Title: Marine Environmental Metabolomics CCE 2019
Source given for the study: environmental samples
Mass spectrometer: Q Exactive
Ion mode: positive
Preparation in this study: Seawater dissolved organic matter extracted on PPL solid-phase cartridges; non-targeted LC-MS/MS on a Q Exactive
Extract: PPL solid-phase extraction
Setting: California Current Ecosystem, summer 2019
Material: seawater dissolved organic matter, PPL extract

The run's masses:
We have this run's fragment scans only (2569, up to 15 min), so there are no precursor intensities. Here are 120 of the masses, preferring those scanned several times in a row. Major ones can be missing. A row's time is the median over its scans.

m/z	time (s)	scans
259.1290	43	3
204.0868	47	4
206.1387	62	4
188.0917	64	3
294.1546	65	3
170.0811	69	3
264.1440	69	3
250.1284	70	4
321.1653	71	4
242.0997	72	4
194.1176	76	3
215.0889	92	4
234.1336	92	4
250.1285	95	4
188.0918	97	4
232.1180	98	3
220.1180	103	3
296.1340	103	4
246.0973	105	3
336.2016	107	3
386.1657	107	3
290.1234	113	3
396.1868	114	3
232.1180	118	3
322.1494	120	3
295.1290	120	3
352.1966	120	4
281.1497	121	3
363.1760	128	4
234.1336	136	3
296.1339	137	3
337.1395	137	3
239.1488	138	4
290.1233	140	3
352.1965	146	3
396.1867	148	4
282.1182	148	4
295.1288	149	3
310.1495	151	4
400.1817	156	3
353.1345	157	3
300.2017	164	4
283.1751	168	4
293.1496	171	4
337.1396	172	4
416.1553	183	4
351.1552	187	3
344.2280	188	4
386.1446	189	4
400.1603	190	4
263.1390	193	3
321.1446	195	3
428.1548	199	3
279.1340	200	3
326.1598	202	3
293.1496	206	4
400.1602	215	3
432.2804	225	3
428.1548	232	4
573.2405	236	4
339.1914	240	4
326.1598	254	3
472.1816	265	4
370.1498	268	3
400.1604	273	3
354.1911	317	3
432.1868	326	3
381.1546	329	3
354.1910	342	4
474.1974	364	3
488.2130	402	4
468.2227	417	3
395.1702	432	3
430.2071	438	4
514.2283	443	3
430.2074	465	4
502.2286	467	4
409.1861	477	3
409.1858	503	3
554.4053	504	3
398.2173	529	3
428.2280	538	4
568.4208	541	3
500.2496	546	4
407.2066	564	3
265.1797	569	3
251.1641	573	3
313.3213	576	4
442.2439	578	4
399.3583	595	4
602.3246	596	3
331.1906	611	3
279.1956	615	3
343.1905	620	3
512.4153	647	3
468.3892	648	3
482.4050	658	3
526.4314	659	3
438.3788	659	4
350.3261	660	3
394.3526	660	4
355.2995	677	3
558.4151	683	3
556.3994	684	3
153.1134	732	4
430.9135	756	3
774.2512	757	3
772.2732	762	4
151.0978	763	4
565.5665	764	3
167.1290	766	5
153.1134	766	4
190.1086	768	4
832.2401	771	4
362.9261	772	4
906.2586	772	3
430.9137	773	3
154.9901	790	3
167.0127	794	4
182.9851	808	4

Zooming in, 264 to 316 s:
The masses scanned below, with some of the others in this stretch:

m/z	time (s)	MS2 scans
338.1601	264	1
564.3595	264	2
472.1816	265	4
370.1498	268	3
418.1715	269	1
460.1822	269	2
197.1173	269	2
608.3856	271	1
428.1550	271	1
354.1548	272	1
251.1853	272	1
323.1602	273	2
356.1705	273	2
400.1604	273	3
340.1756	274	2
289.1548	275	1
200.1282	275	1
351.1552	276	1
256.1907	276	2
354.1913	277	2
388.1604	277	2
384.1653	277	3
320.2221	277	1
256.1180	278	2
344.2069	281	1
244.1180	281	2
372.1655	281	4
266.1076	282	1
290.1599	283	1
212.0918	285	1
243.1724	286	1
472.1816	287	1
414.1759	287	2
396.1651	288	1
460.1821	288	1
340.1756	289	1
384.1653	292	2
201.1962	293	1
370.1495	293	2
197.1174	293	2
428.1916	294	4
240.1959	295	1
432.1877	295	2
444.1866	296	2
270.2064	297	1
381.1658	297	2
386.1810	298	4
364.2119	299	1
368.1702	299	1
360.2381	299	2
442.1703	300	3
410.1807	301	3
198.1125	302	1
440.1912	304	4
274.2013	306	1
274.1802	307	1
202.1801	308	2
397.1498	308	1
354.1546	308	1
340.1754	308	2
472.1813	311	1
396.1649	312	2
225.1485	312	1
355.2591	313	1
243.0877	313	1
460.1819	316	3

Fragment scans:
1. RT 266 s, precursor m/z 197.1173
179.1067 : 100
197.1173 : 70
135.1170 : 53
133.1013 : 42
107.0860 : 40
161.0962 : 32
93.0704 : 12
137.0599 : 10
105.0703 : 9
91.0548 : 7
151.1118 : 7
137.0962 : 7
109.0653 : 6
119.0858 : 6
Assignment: C11H16O3, seen as [M+H]+. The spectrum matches Loliolide, CC1(C)CC(O)CC2(C)OC(=O)C=C12 (MSI level 2). Stereochemistry is not determined.
Peak assignments: 91.0548: C7H7+ | 93.0704: C7H9+ | 105.0703: C8H9+ (loss of C3H8O3) | 107.0860: C8H11+ (loss of C3H6O3) | 109.0653: C7H9O+ (loss of C4H8O2) | 119.0858: C9H11+ (loss of C2H6O3) | 133.1013: C10H13+ (loss of CH2O2 + H2O) | 135.1170: C10H15+ (loss of CH2O3) | 137.0599: C8H9O2+ (loss of C3H8O) | 137.0962: C9H13O+ (loss of C2H4O2) | 151.1118: C10H15O+ (loss of CH2O2) | 161.0962: C11H13O+ (loss of 2 H2O) | 179.1067: C11H15O2+ (loss of H2O) | 197.1173: C11H17O3+ precursor

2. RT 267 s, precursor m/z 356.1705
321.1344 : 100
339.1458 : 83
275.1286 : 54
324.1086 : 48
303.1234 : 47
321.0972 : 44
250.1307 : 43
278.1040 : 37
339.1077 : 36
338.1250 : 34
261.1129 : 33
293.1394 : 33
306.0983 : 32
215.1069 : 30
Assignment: Composition C17H26NO7+; not identified further. Estimated probability 1.00.
Peak assignments: 215.1069: C14H15O2+ | 261.1129: C15H17O4+ | 275.1286: C16H19O4+ | 278.1040: C14H16NO5+ | 293.1394: C16H21O5+ (loss of CH5NO2) | 303.1234: C17H19O5+ (loss of 2 H2O + NH3) | 321.1344: C17H21O6+ (loss of H2O + NH3) | 339.1458: C17H23O7+ (loss of NH3)

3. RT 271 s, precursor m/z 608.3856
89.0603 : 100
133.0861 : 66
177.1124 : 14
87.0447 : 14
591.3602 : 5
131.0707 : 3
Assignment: Tentative: HO-PEG13-OH (C26H54O14, [M+NH4]+), OCCOCCOCCOCCOCCOCCOCCOCCOCCOCCOCCOCCOCCO, or a close isomer.
Peak assignments: 87.0447: C4H7O2+ | 89.0603: C4H9O2+ | 133.0861: C6H13O3+ | 177.1124: C8H17O4+

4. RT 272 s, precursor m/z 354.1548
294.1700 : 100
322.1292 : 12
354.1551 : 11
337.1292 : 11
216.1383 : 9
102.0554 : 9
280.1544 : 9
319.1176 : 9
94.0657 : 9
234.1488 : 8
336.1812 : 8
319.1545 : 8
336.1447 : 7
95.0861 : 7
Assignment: Composition C17H24NO7+; not identified further. Estimated probability 0.99.
Peak assignments: 94.0657: C6H8N+ | 95.0861: C7H11+ | 102.0554: C4H8NO2+ | 216.1383: C14H18NO+ | 234.1488: C14H20NO2+ | 280.1544: C15H22NO4+ (loss of C2H2O3) | 319.1176: C17H19O6+ (loss of H2O + NH3) | 322.1292: C16H20NO6+ (loss of CH4O) | 336.1447: C17H22NO6+ (loss of H2O) | 337.1292: C17H21O7+ (loss of NH3) | 354.1551: C17H24NO7+ precursor

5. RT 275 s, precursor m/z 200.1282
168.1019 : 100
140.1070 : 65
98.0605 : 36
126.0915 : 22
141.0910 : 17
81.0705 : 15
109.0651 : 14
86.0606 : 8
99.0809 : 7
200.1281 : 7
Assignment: Composition C10H18NO3+; not identified further. Estimated probability 1.00.
Peak assignments: 81.0705: C6H9+ | 86.0606: C4H8NO+ | 98.0605: C5H8NO+ | 99.0809: C6H11O+ | 109.0651: C7H9O+ (loss of C3H9NO2) | 126.0915: C7H12NO+ (loss of C3H6O2) | 140.1070: C8H14NO+ (loss of C2H4O2) | 141.0910: C8H13O2+ (loss of C2H5NO) | 168.1019: C9H14NO2+ (loss of CH4O) | 200.1281: C10H18NO3+ precursor

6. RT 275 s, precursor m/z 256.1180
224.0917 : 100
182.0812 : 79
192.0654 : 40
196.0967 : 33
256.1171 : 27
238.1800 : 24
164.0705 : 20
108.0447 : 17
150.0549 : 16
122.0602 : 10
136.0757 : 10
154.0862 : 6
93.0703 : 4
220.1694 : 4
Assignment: Ion C12H18NO5+, likely [M+H]+ of C12H17NO5; structure open. Estimated probability 0.91.
Chance of each structure for C12H17NO5 [M+H]+: COC(=O)CCC1(C)C=C(CC(=O)OC)NC1=O 0.08 | COC(=O)C=C1CNC(=O)C1(C)CCC(=O)OC 0.06 | COC(=O)CCC1C(=O)NC2(C)OC(=O)CC12C 0.04 | not listed 0.82
Peak assignments: 93.0703: C7H9+ | 108.0447: C6H6NO+ | 122.0602: C7H8NO+ | 136.0757: C8H10NO+ | 150.0549: C8H8NO2+ | 154.0862: C8H12NO2+ | 164.0705: C9H10NO2+ (loss of C3H8O3) | 182.0812: C9H12NO3+ (loss of C3H6O2) | 192.0654: C10H10NO3+ | 196.0967: C10H14NO3+ (loss of C2H4O2) | 224.0917: C11H14NO4+ (loss of CH4O) | 256.1171: C12H18NO5+ precursor

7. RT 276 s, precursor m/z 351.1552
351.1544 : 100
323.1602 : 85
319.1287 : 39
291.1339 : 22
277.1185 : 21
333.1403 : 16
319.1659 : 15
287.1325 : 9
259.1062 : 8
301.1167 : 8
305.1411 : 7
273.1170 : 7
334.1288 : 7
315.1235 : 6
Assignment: Ion formula probably C17H23N2O6+. Estimated probability 0.75.
Peak assignments: 277.1185: C14H17N2O4+ (loss of C3H6O2) | 291.1339: C15H19N2O4+ (loss of C2H4O2) | 319.1287: C16H19N2O5+ (loss of CH4O) | 323.1602: C16H23N2O5+ (loss of CO) | 334.1288: C17H20NO6+ (loss of NH3) | 351.1544: C17H23N2O6+ precursor

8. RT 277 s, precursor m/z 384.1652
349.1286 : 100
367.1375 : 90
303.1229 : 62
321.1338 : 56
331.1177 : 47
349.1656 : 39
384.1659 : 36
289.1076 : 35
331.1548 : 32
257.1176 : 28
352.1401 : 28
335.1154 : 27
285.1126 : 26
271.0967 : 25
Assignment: Composition C18H26NO8+; not identified further. Estimated probability 1.00.
Peak assignments: 257.1176: C16H17O3+ | 271.0967: C16H15O4+ | 285.1126: C17H17O4+ | 289.1076: C16H17O5+ | 303.1229: C17H19O5+ | 321.1338: C17H21O6+ (loss of CH5NO2) | 331.1177: C18H19O6+ (loss of 2 H2O + NH3) | 349.1286: C18H21O7+ (loss of H2O + NH3) | 352.1401: C17H22NO7+ (loss of CH4O) | 384.1659: C18H26NO8+ precursor

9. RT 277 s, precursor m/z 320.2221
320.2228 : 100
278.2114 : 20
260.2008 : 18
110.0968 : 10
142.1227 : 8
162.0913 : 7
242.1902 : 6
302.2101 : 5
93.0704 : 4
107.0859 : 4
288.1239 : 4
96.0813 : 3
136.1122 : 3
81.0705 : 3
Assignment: Composition C19H30NO3+; not identified further. Estimated probability 0.99.
Peak assignments: 81.0705: C6H9+ | 93.0704: C7H9+ | 96.0813: C6H10N+ | 107.0859: C8H11+ | 110.0968: C7H12N+ | 136.1122: C9H14N+ | 142.1227: C8H16NO+ | 162.0913: C10H12NO+ | 242.1902: C17H24N+ (loss of C2H6O3) | 260.2008: C17H26NO+ (loss of C2H4O2) | 278.2114: C17H28NO2+ (loss of C2H2O) | 320.2228: C19H30NO3+ precursor

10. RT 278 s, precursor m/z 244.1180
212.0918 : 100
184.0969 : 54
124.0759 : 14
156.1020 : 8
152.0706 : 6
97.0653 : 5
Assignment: Composition C11H18NO5+; not identified further. Estimated probability 1.00.
Peak assignments: 97.0653: C6H9O+ | 124.0759: C7H10NO+ | 152.0706: C8H10NO2+ (loss of C3H8O3) | 156.1020: C8H14NO2+ (loss of C3H4O3) | 184.0969: C9H14NO3+ (loss of C2H4O2) | 212.0918: C10H14NO4+ (loss of CH4O)

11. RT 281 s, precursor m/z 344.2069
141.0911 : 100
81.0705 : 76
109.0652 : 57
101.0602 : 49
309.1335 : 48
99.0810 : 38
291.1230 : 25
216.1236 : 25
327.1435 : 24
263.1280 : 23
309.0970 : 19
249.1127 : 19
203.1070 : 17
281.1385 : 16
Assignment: Ion formula probably C17H30NO6+. Estimated probability 0.82.
Peak assignments: 81.0705: C6H9+ | 99.0810: C6H11O+ | 101.0602: C5H9O2+ | 109.0652: C7H9O+ | 141.0911: C8H13O2+ | 216.1236: C10H18NO4+ | 249.1127: C14H17O4+ | 263.1280: C15H19O4+ | 281.1385: C15H21O5+

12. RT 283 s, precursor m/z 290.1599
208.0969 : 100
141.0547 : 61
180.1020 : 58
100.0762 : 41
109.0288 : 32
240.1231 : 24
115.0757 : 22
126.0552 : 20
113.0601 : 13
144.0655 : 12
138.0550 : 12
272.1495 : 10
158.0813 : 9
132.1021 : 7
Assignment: Ion C13H24NO6+, likely [M+H]+ of C13H23NO6; structure open. Estimated probability 0.90.
Peak assignments: 100.0762: C5H10NO+ | 109.0288: C6H5O2+ | 113.0601: C6H9O2+ | 115.0757: C6H11O2+ | 126.0552: C6H8NO2+ | 132.1021: C6H14NO2+ | 138.0550: C7H8NO2+ | 141.0547: C7H9O3+ | 144.0655: C6H10NO3+ | 158.0813: C7H12NO3+ | 180.1020: C10H14NO2+ | 208.0969: C11H14NO3+ | 240.1231: C12H18NO4+ | 272.1495: C13H22NO5+ (loss of H2O)

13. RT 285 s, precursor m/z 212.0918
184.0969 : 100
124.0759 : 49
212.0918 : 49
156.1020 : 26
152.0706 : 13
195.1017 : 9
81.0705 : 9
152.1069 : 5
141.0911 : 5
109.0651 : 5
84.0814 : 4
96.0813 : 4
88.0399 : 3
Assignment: Composition C10H14NO4+; not identified further. Estimated probability 0.99.
Peak assignments: 81.0705: C6H9+ | 84.0814: C5H10N+ | 109.0651: C7H9O+ | 124.0759: C7H10NO+ (loss of C3H4O3) | 141.0911: C8H13O2+ (loss of C2HNO2) | 152.0706: C8H10NO2+ (loss of C2H4O2) | 156.1020: C8H14NO2+ (loss of C2O2) | 184.0969: C9H14NO3+ (loss of CO) | 212.0918: C10H14NO4+ precursor

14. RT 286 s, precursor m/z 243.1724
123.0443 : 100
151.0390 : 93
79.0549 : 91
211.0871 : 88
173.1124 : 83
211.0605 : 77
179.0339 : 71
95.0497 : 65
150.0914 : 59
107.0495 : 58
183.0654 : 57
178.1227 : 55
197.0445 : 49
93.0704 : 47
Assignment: Small ions: 107.0495 C7H7O+, 95.0497 C6H7O+, 93.0704 C7H9+, 79.0549 C6H7+.

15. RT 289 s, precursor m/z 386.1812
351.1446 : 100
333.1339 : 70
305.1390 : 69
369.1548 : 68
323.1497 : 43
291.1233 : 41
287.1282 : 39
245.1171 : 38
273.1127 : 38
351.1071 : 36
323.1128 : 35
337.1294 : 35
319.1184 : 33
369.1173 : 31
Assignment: Composition C18H28NO8+; not identified further. Estimated probability 1.00.
Peak assignments: 245.1171: C15H17O3+ | 273.1127: C16H17O4+ | 287.1282: C17H19O4+ | 291.1233: C16H19O5+ | 305.1390: C17H21O5+ | 319.1184: C17H19O6+ | 323.1128: C16H19O7+ | 323.1497: C17H23O6+ (loss of CH5NO2) | 333.1339: C18H21O6+ (loss of 2 H2O + NH3) | 337.1294: C17H21O7+ | 351.1446: C18H23O7+ (loss of H2O + NH3) | 369.1548: C18H25O8+ (loss of NH3)

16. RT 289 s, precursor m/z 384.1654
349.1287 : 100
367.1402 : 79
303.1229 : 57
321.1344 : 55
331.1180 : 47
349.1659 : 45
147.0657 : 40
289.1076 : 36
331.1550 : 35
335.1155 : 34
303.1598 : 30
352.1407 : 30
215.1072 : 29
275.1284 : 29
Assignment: Composition C18H26NO8+; not identified further. Estimated probability 1.00.
Peak assignments: 147.0657: C6H11O4+ | 215.1072: C14H15O2+ | 275.1284: C16H19O4+ | 289.1076: C16H17O5+ | 303.1229: C17H19O5+ | 321.1344: C17H21O6+ (loss of CH5NO2) | 331.1180: C18H19O6+ (loss of 2 H2O + NH3) | 349.1287: C18H21O7+ (loss of H2O + NH3) | 352.1407: C17H22NO7+ (loss of CH4O) | 367.1402: C18H23O8+ (loss of NH3)

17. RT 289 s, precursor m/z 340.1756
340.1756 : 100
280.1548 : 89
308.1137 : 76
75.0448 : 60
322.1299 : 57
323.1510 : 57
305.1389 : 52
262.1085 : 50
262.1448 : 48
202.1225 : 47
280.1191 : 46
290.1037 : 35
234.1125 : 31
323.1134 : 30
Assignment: Composition C17H26NO6+; not identified further. Estimated probability 0.97.
Peak assignments: 75.0448: C3H7O2+ | 202.1225: C13H16NO+ | 234.1125: C13H16NO3+ | 262.1085: C14H16NO4+ | 262.1448: C15H20NO3+ (loss of C2H6O3) | 280.1191: C14H18NO5+ (loss of C3H8O) | 280.1548: C15H22NO4+ (loss of C2H4O2) | 305.1389: C17H21O5+ (loss of H2O + NH3) | 323.1510: C17H23O6+ (loss of NH3) | 340.1756: C17H26NO6+ precursor

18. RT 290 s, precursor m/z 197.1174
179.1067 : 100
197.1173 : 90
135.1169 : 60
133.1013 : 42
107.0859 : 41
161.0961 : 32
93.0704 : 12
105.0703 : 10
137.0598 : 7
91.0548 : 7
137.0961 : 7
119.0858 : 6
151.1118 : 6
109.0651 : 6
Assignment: Neutral formula C11H16O3 ([M+H]+); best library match Loliolide, SMILES CC1(C)CC(O)CC2(C)OC(=O)C=C12.
Peak assignments: 91.0548: C7H7+ | 93.0704: C7H9+ | 105.0703: C8H9+ (loss of C3H8O3) | 107.0859: C8H11+ (loss of C3H6O3) | 109.0651: C7H9O+ (loss of C4H8O2) | 119.0858: C9H11+ (loss of C2H6O3) | 133.1013: C10H13+ (loss of CH2O2 + H2O) | 135.1169: C10H15+ (loss of CH2O3) | 137.0598: C8H9O2+ (loss of C3H8O) | 137.0961: C9H13O+ (loss of C2H4O2) | 151.1118: C10H15O+ (loss of CH2O2) | 161.0961: C11H13O+ (loss of 2 H2O) | 179.1067: C11H15O2+ (loss of H2O) | 197.1173: C11H17O3+ precursor

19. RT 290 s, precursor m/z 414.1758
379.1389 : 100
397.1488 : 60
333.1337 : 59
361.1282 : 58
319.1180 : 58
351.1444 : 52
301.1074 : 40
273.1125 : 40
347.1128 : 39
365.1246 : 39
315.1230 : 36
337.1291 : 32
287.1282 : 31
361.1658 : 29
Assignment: Ion C19H28NO9+, likely [M+NH4]+ of C19H24O9; structure open. Estimated probability 0.96.
Peak assignments: 273.1125: C16H17O4+ | 287.1282: C17H19O4+ | 301.1074: C17H17O5+ | 315.1230: C18H19O5+ | 319.1180: C17H19O6+ | 333.1337: C18H21O6+ | 337.1291: C17H21O7+ (loss of C2H7NO2) | 347.1128: C18H19O7+ | 351.1444: C18H23O7+ (loss of CH5NO2) | 361.1282: C19H21O7+ (loss of 2 H2O + NH3) | 365.1246: C18H21O8+ | 379.1389: C19H23O8+ (loss of H2O + NH3) | 397.1488: C19H25O9+ (loss of NH3)

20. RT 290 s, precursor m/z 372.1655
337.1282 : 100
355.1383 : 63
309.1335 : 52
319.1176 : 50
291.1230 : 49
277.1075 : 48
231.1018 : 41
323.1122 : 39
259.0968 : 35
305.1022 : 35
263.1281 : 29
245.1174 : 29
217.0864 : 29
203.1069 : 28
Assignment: Ion C17H26NO8+, likely [M+NH4]+ of C17H22O8; structure open. Estimated probability 0.97.
Peak assignments: 203.1069: C13H15O2+ | 231.1018: C14H15O3+ | 245.1174: C15H17O3+ | 259.0968: C15H15O4+ | 263.1281: C15H19O4+ | 277.1075: C15H17O5+ | 291.1230: C16H19O5+ | 305.1022: C16H17O6+ | 309.1335: C16H21O6+ (loss of CH5NO2) | 319.1176: C17H19O6+ (loss of 2 H2O + NH3) | 323.1122: C16H19O7+ | 337.1282: C17H21O7+ (loss of H2O + NH3) | 355.1383: C17H23O8+ (loss of NH3)

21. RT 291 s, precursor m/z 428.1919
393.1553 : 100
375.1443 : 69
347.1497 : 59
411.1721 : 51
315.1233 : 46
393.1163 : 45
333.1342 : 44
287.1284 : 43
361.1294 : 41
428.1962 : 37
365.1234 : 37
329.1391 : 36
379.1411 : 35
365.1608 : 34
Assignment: Ion C20H30NO9+, likely [M+NH4]+ of C20H26O9; structure open. Estimated probability 0.99.
Peak assignments: 287.1284: C17H19O4+ | 315.1233: C18H19O5+ | 329.1391: C19H21O5+ | 333.1342: C18H21O6+ | 347.1497: C19H23O6+ | 361.1294: C19H21O7+ | 365.1234: C18H21O8+ | 365.1608: C19H25O7+ (loss of CH5NO2) | 375.1443: C20H23O7+ (loss of 2 H2O + NH3) | 379.1411: C19H23O8+ | 393.1553: C20H25O8+ (loss of H2O + NH3) | 428.1962: C20H30NO9+ precursor

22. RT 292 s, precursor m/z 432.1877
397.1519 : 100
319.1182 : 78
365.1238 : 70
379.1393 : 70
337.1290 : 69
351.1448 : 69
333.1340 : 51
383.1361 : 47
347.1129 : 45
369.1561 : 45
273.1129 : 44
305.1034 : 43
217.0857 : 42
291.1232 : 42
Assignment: Composition C19H30NO10+; not identified further. Estimated probability 0.95.
Peak assignments: 217.0857: C13H13O3+ | 273.1129: C16H17O4+ | 291.1232: C16H19O5+ | 305.1034: C16H17O6+ | 319.1182: C17H19O6+ | 333.1340: C18H21O6+ | 337.1290: C17H21O7+ | 347.1129: C18H19O7+ | 351.1448: C18H23O7+ | 365.1238: C18H21O8+ | 369.1561: C18H25O8+ (loss of CH5NO2) | 379.1393: C19H23O8+ (loss of 2 H2O + NH3) | 383.1361: C18H23O9+ | 397.1519: C19H25O9+ (loss of H2O + NH3)

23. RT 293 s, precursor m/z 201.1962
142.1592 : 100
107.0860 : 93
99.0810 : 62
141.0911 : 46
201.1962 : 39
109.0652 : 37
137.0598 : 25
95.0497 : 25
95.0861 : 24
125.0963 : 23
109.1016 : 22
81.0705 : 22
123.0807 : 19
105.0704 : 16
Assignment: Ion C11H25N2O+, likely [M+H]+ of C11H24N2O; structure open. Estimated probability 0.95.
Peak assignments: 81.0705: C6H9+ | 95.0497: C6H7O+ | 95.0861: C7H11+ | 99.0810: C6H11O+ | 105.0704: C8H9+ | 107.0860: C8H11+ | 109.0652: C7H9O+ | 109.1016: C8H13+ | 142.1592: C9H20N+ (loss of C2H5NO) | 201.1962: C11H25N2O+ precursor

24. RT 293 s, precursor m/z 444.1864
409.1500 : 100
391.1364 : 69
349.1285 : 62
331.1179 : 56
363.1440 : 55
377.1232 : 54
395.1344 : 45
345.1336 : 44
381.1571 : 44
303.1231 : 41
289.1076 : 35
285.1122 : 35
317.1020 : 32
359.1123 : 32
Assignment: Ion C20H30NO10+, likely [M+NH4]+ of C20H26O10; structure open. Estimated probability 0.97.
Peak assignments: 285.1122: C17H17O4+ | 303.1231: C17H19O5+ | 317.1020: C17H17O6+ | 331.1179: C18H19O6+ | 345.1336: C19H21O6+ | 349.1285: C18H21O7+ | 359.1123: C19H19O7+ | 363.1440: C19H23O7+ | 377.1232: C19H21O8+ | 381.1571: C19H25O8+ (loss of CH5NO2) | 395.1344: C19H23O9+ | 409.1500: C20H25O9+ (loss of H2O + NH3)

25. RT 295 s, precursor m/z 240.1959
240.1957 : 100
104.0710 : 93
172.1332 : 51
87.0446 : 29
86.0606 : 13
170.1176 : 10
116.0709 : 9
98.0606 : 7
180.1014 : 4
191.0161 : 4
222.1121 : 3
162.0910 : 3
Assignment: Ion C14H26NO2+, likely [M+H]+ of C14H25NO2; structure open. Estimated probability 0.92.
Chance of each structure for C14H25NO2 [M+H]+: CC(C)=CCN(CC=C(C)C)CCCC(=O)O (in silico) 0.11 | not listed 0.89
Peak assignments: 86.0606: C4H8NO+ | 87.0446: C4H7O2+ | 98.0606: C5H8NO+ | 104.0710: C4H10NO2+ | 116.0709: C5H10NO2+ | 170.1176: C9H16NO2+ (loss of C5H10) | 172.1332: C9H18NO2+ (loss of C5H8) | 240.1957: C14H26NO2+ precursor

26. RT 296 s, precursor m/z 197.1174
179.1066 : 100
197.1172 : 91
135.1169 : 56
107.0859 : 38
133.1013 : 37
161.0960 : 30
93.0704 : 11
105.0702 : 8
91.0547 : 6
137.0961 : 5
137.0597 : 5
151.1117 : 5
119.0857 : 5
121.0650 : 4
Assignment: Level 2: Loliolide | C11H16O3 | [M+H]+ | CC1(C)CC(O)CC2(C)OC(=O)C=C12.
Peak assignments: 91.0547: C7H7+ | 93.0704: C7H9+ | 105.0702: C8H9+ (loss of C3H8O3) | 107.0859: C8H11+ (loss of C3H6O3) | 119.0857: C9H11+ (loss of C2H6O3) | 121.0650: C8H9O+ (loss of C3H8O2) | 133.1013: C10H13+ (loss of CH2O2 + H2O) | 135.1169: C10H15+ (loss of CH2O3) | 137.0597: C8H9O2+ (loss of C3H8O) | 137.0961: C9H13O+ (loss of C2H4O2) | 151.1117: C10H15O+ (loss of CH2O2) | 161.0960: C11H13O+ (loss of 2 H2O) | 179.1066: C11H15O2+ (loss of H2O) | 197.1172: C11H17O3+ precursor

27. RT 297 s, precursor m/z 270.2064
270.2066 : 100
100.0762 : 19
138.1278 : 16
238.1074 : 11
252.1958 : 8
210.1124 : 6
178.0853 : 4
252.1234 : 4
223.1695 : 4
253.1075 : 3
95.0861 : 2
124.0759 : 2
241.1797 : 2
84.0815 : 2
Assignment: Composition C15H28NO3+; not identified further. Estimated probability 0.91.
Peak assignments: 84.0815: C5H10N+ | 95.0861: C7H11+ | 100.0762: C5H10NO+ | 124.0759: C7H10NO+ | 138.1278: C9H16N+ | 223.1695: C14H23O2+ (loss of CH5NO) | 241.1797: C14H25O3+ (loss of CH3N) | 252.1958: C15H26NO2+ (loss of H2O) | 270.2066: C15H28NO3+ precursor

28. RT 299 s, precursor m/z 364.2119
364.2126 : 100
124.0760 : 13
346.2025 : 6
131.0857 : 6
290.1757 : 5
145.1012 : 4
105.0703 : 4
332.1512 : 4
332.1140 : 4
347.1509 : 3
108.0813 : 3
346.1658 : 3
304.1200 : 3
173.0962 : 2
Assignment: Composition C20H30NO5+; not identified further. Estimated probability 0.98.
Peak assignments: 105.0703: C8H9+ | 108.0813: C7H10N+ | 124.0760: C7H10NO+ | 131.0857: C10H11+ | 145.1012: C11H13+ | 173.0962: C12H13O+ | 290.1757: C17H24NO3+ (loss of C3H6O2) | 346.2025: C20H28NO4+ (loss of H2O) | 364.2126: C20H30NO5+ precursor

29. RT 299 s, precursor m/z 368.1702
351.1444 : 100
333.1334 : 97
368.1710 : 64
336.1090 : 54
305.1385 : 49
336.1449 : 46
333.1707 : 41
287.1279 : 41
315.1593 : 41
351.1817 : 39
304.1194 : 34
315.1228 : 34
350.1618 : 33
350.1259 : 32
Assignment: Composition C18H26NO7+; not identified further. Estimated probability 1.00.
Peak assignments: 287.1279: C17H19O4+ | 304.1194: C16H18NO5+ | 305.1385: C17H21O5+ (loss of CH5NO2) | 315.1228: C18H19O5+ (loss of 2 H2O + NH3) | 333.1334: C18H21O6+ (loss of H2O + NH3) | 336.1449: C17H22NO6+ (loss of CH4O) | 350.1618: C18H24NO6+ (loss of H2O) | 351.1444: C18H23O7+ (loss of NH3) | 368.1710: C18H26NO7+ precursor

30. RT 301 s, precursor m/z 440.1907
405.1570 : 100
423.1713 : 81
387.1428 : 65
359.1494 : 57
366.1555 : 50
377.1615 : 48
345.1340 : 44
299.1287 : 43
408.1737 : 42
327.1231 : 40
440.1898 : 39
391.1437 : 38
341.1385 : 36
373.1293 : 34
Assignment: Composition C21H30NO9+; not identified further. Estimated probability 0.99.
Peak assignments: 299.1287: C18H19O4+ | 327.1231: C19H19O5+ | 341.1385: C20H21O5+ | 345.1340: C19H21O6+ | 359.1494: C20H23O6+ | 366.1555: C18H24NO7+ (loss of C3H6O2) | 373.1293: C20H21O7+ | 377.1615: C20H25O7+ (loss of CH5NO2) | 405.1570: C21H25O8+ (loss of H2O + NH3) | 440.1898: C21H30NO9+ precursor

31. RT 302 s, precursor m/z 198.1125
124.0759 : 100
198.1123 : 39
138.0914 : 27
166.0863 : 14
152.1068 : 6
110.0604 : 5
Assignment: Composition C10H16NO3+; not identified further. Estimated probability 1.00.
Peak assignments: 110.0604: C6H8NO+ (loss of C4H8O2) | 124.0759: C7H10NO+ (loss of C3H6O2) | 138.0914: C8H12NO+ (loss of C2H4O2) | 152.1068: C9H14NO+ (loss of CH2O2) | 166.0863: C9H12NO2+ (loss of CH4O) | 198.1123: C10H16NO3+ precursor

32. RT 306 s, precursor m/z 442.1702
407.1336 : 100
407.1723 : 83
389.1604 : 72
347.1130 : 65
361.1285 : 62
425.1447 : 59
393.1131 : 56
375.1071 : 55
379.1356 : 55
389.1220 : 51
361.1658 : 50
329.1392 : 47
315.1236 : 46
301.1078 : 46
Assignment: Composition C20H28NO10+; not identified further. Estimated probability 0.99.
Peak assignments: 301.1078: C17H17O5+ | 315.1236: C18H19O5+ | 329.1392: C19H21O5+ | 347.1130: C18H19O7+ | 361.1285: C19H21O7+ | 375.1071: C19H19O8+ | 407.1336: C20H23O9+ (loss of H2O + NH3) | 425.1447: C20H25O10+ (loss of NH3)

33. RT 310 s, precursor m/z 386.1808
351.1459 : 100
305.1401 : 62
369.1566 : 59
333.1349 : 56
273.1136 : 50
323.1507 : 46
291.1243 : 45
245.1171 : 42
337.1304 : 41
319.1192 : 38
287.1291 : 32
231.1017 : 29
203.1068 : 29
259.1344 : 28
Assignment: Ion C18H28NO8+, likely [M+NH4]+ of C18H24O8; structure open. Estimated probability 1.00.
Peak assignments: 203.1068: C13H15O2+ | 245.1171: C15H17O3+ | 259.1344: C16H19O3+ | 273.1136: C16H17O4+ | 287.1291: C17H19O4+ | 291.1243: C16H19O5+ | 305.1401: C17H21O5+ | 319.1192: C17H19O6+ | 323.1507: C17H23O6+ (loss of CH5NO2) | 333.1349: C18H21O6+ (loss of 2 H2O + NH3) | 337.1304: C17H21O7+ | 351.1459: C18H23O7+ (loss of H2O + NH3) | 369.1566: C18H25O8+ (loss of NH3)

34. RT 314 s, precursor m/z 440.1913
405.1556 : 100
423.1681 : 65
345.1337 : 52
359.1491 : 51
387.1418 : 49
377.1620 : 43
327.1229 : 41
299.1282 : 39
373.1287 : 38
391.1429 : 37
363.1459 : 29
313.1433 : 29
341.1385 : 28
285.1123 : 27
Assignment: Composition C21H30NO9+; not identified further. Estimated probability 0.99.
Peak assignments: 299.1282: C18H19O4+ | 313.1433: C19H21O4+ | 327.1229: C19H19O5+ | 341.1385: C20H21O5+ | 345.1337: C19H21O6+ | 359.1491: C20H23O6+ | 363.1459: C19H23O7+ (loss of C2H7NO2) | 373.1287: C20H21O7+ | 377.1620: C20H25O7+ (loss of CH5NO2) | 405.1556: C21H25O8+ (loss of H2O + NH3) | 423.1681: C21H27O9+ (loss of NH3)

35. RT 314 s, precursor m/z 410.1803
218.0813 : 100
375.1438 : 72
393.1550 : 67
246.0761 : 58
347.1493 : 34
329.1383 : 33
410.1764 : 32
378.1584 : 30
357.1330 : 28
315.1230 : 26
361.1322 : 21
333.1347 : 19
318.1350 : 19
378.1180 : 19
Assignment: Composition C20H28NO8+; not identified further. Estimated probability 0.97.
Peak assignments: 218.0813: C12H12NO3+ | 246.0761: C13H12NO4+ | 315.1230: C18H19O5+ | 318.1350: C17H20NO5+ (loss of C3H8O3) | 329.1383: C19H21O5+ | 333.1347: C18H21O6+ (loss of C2H7NO2) | 347.1493: C19H23O6+ (loss of CH5NO2) | 357.1330: C20H21O6+ (loss of 2 H2O + NH3) | 375.1438: C20H23O7+ (loss of H2O + NH3) | 393.1550: C20H25O8+ (loss of NH3)

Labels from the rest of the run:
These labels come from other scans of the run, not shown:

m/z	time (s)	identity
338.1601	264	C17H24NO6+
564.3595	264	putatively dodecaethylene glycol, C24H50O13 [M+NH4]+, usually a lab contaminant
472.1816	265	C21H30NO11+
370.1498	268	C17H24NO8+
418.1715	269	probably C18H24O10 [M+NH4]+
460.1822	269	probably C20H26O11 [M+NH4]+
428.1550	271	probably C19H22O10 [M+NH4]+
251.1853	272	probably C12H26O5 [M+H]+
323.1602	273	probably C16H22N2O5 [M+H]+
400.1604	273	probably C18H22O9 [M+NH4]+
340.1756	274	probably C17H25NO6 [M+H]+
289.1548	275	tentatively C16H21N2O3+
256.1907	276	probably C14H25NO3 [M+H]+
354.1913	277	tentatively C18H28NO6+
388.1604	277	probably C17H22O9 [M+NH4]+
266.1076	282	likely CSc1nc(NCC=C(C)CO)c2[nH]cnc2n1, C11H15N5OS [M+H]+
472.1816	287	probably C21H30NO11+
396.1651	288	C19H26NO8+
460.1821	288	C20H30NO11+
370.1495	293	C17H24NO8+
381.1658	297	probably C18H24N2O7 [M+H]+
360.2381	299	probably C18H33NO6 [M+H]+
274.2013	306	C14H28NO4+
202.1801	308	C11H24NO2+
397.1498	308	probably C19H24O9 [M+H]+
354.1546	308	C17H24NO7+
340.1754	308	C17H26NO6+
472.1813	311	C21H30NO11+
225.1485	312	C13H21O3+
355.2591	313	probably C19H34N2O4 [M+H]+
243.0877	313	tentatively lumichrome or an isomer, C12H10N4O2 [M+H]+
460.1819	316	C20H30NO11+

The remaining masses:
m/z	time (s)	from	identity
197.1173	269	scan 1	putatively Loliolide, C11H16O3 [M+H]+
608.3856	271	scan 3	tentatively HO-PEG13-OH or an isomer, C26H54O14 [M+NH4]+, usually a lab contaminant
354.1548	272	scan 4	C17H24NO7+
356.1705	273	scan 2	C17H26NO7+
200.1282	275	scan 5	C10H18NO3+
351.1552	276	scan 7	tentatively C17H23N2O6+
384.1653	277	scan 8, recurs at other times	C18H26NO8+ (perhaps background, or a peak's tail)
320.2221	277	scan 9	C19H30NO3+
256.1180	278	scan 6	probably C12H17NO5 [M+H]+
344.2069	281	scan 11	tentatively C17H30NO6+
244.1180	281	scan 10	C11H18NO5+
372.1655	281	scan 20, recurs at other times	probably C17H22O8 [M+NH4]+ (perhaps background, or a peak's tail)
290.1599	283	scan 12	probably C13H23NO6 [M+H]+
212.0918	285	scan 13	C10H14NO4+
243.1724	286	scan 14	unknown
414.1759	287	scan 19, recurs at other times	probably C19H24O9 [M+NH4]+ (perhaps background, or a peak's tail)
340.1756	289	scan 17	C17H26NO6+
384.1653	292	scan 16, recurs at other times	C18H26NO8+ (perhaps background, or a peak's tail)
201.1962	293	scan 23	probably C11H24N2O [M+H]+
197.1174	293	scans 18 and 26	putatively Loliolide, C11H16O3 [M+H]+
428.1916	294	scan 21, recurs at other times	probably C20H26O9 [M+NH4]+ (perhaps background, or a peak's tail)
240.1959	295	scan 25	probably C14H25NO2 [M+H]+
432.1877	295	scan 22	C19H30NO10+
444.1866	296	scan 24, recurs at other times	probably C20H26O10 [M+NH4]+ (perhaps background, or a peak's tail)
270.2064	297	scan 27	C15H28NO3+
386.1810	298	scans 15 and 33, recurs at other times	probably C18H24O8 [M+NH4]+ (perhaps background, or a peak's tail)
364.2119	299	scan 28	C20H30NO5+
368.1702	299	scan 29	C18H26NO7+
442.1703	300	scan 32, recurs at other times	C20H28NO10+ (perhaps background, or a peak's tail)
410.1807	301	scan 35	C20H28NO8+
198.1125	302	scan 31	C10H16NO3+
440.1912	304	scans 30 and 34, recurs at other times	C21H30NO9+ (perhaps background, or a peak's tail)
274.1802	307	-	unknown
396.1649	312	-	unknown